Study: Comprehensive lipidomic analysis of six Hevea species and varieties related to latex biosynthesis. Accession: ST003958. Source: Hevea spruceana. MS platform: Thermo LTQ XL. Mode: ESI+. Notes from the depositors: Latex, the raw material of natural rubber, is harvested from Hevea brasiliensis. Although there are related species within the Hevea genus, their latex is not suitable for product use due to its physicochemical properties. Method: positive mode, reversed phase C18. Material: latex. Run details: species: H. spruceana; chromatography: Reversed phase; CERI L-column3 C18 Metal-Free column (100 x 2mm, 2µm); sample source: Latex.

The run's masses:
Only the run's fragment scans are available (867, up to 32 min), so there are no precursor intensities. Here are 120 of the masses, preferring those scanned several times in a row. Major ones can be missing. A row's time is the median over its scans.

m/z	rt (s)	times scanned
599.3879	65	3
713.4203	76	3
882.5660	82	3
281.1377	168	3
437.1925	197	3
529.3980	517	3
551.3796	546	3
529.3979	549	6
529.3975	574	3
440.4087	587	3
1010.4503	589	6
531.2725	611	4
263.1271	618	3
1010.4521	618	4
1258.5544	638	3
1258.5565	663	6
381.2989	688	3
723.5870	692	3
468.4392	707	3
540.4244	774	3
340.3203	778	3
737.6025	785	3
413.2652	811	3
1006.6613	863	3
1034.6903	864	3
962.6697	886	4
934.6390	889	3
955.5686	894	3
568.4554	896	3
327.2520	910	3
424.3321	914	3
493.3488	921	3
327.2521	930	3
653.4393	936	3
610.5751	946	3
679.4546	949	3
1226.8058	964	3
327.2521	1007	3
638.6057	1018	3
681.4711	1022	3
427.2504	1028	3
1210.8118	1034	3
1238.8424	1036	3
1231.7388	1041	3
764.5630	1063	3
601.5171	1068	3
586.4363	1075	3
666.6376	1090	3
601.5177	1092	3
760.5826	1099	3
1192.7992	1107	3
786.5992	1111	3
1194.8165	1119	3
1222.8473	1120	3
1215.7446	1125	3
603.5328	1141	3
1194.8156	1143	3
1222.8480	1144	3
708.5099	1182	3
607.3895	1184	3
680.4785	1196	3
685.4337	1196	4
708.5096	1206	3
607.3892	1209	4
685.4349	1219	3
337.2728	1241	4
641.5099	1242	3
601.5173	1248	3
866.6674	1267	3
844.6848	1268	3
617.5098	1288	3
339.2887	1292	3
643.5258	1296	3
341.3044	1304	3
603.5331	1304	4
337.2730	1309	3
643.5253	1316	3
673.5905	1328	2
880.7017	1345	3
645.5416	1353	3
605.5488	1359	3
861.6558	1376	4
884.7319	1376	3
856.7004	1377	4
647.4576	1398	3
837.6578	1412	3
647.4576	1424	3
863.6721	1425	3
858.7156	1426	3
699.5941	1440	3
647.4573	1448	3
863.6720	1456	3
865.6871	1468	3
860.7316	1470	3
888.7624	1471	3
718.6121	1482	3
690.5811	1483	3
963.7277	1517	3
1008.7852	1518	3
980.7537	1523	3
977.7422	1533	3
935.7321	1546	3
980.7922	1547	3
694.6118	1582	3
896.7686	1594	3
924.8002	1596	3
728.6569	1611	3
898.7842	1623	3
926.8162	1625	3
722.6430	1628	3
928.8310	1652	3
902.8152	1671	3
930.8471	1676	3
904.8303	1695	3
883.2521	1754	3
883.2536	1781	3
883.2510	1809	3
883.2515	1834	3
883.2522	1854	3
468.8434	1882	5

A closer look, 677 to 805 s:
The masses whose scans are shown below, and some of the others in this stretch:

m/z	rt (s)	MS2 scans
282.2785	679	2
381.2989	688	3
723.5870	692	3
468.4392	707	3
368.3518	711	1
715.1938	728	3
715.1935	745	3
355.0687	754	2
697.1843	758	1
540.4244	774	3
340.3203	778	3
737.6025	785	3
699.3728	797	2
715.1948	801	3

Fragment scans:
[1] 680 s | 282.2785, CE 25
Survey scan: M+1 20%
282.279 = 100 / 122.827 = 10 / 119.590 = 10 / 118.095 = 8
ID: Best ion formula, uncertain: C18H36NO+. This scan alone may not settle the call.

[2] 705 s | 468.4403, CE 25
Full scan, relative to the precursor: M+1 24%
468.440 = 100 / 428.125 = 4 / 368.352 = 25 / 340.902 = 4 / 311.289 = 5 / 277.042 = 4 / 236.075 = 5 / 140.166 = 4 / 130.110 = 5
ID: Composition C29H58NO3+; not identified further.

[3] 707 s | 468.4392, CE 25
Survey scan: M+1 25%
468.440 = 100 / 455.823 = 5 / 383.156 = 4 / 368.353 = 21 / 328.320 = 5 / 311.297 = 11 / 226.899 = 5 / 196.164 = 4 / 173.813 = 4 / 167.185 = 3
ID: Composition C29H58NO3+; not identified further. This scan alone may not settle the call.

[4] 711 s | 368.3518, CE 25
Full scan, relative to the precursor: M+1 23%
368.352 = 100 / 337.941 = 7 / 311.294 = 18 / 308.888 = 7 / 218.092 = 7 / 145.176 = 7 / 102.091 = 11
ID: Best ion formula, uncertain: C23H46NO2+. Confidence 0.75.
Fragment ions:
- m/z 102.091 C5H12NO+
- m/z 311.294 C20H39O2+ (C3H7N lost)
- m/z 368.352 C23H46NO2+ (precursor)

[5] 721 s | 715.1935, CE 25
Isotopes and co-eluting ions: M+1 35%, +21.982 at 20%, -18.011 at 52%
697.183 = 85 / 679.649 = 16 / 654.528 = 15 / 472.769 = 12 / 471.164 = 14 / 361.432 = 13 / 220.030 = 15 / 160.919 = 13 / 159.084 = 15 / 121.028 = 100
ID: Formula candidates: C45H31O9+ 0.21. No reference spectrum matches.

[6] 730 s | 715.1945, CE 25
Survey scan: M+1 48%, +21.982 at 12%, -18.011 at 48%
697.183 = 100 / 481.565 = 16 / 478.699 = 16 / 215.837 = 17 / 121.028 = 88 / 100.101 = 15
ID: Losses from the precursor: H2O to 697.183. Formula candidates: C45H31O9+ 0.45. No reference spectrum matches.

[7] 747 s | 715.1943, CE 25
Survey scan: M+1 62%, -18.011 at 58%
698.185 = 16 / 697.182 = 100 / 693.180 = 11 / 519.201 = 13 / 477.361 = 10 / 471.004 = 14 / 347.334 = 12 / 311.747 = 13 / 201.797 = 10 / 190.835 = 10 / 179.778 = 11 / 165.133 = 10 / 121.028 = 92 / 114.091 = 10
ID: Losses from the precursor: H2O to 697.182. Formula: undetermined. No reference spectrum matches.

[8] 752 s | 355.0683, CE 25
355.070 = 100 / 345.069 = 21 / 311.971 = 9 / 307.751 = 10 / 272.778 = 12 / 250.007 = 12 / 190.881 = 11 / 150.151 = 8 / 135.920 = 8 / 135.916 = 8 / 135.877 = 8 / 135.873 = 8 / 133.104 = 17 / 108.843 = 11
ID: Reads as inorganic or metal-containing ion. Confidence 0.65.

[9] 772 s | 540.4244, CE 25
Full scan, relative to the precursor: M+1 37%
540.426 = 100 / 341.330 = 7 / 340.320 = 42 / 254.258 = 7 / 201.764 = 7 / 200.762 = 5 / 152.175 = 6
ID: Best ion formula, uncertain: C31H58NO6+. This scan alone may not settle the call.

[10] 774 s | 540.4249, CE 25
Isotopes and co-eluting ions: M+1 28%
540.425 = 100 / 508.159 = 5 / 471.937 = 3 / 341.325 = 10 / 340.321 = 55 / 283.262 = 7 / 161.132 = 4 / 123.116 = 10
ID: Best ion formula, uncertain: C31H58NO6+. This scan alone may not settle the call.

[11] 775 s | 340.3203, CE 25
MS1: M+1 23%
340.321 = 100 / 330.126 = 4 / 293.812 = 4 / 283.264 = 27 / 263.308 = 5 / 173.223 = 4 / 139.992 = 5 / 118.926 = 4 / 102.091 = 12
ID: Composition C21H42NO2+; not identified further. This scan alone may not settle the call.

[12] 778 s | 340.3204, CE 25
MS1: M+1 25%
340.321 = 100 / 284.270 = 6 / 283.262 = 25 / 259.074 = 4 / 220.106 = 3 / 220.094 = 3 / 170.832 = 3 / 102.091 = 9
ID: Best ion formula, uncertain: C21H42NO2+. Confidence 0.74.
Fragment ions:
- m/z 102.091 C5H12NO+
- m/z 283.262 C18H35O2+ (C3H7N lost)
- m/z 340.321 C21H42NO2+ (precursor)

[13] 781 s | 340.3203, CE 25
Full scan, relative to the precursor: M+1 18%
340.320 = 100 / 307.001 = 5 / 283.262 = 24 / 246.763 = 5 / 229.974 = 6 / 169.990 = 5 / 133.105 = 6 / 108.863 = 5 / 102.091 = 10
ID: Composition C21H42NO2+; not identified further. Confidence 0.91.
Fragment ions:
- m/z 102.091 C5H12NO+
- m/z 283.262 C18H35O2+ (C3H7N lost)
- m/z 340.320 C21H42NO2+ (precursor)

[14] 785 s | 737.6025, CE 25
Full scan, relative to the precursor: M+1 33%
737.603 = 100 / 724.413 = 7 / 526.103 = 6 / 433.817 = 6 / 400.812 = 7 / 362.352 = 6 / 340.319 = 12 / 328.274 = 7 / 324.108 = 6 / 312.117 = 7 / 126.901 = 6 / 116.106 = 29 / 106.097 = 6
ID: Formula: undetermined. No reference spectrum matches.

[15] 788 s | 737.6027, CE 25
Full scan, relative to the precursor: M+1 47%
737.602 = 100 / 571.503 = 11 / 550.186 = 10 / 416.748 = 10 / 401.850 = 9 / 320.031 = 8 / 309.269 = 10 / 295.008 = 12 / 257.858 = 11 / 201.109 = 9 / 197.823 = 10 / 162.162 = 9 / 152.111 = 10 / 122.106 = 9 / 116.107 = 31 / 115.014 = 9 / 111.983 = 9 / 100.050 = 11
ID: Formula: undetermined. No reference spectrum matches.

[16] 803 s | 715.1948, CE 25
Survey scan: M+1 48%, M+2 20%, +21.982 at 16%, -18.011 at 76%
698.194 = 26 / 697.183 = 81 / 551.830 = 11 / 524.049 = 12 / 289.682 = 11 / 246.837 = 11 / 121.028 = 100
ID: Losses from the precursor: H2O to 697.183. Formula candidates: C31H37F2N2O13S+ 0.83; C33H35N2O16+ 0.16. Top candidate: [M+H]+ of C31H36F2N2O13S. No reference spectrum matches.

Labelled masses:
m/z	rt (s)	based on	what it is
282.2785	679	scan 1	tentatively C18H36NO+
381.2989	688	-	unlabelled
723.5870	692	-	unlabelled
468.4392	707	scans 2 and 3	probably C29H58NO3+
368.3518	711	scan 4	tentatively C23H46NO2+
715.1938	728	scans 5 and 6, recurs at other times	unlabelled (perhaps background, or a peak's tail)
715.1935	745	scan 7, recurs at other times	unlabelled (perhaps background, or a peak's tail)
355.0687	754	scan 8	probably an inorganic or metal-containing ion
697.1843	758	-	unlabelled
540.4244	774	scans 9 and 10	tentatively C31H58NO6+
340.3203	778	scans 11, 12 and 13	probably C21H42NO2+
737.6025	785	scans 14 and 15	unlabelled
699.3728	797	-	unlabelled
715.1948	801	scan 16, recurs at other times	unlabelled (perhaps background, or a peak's tail)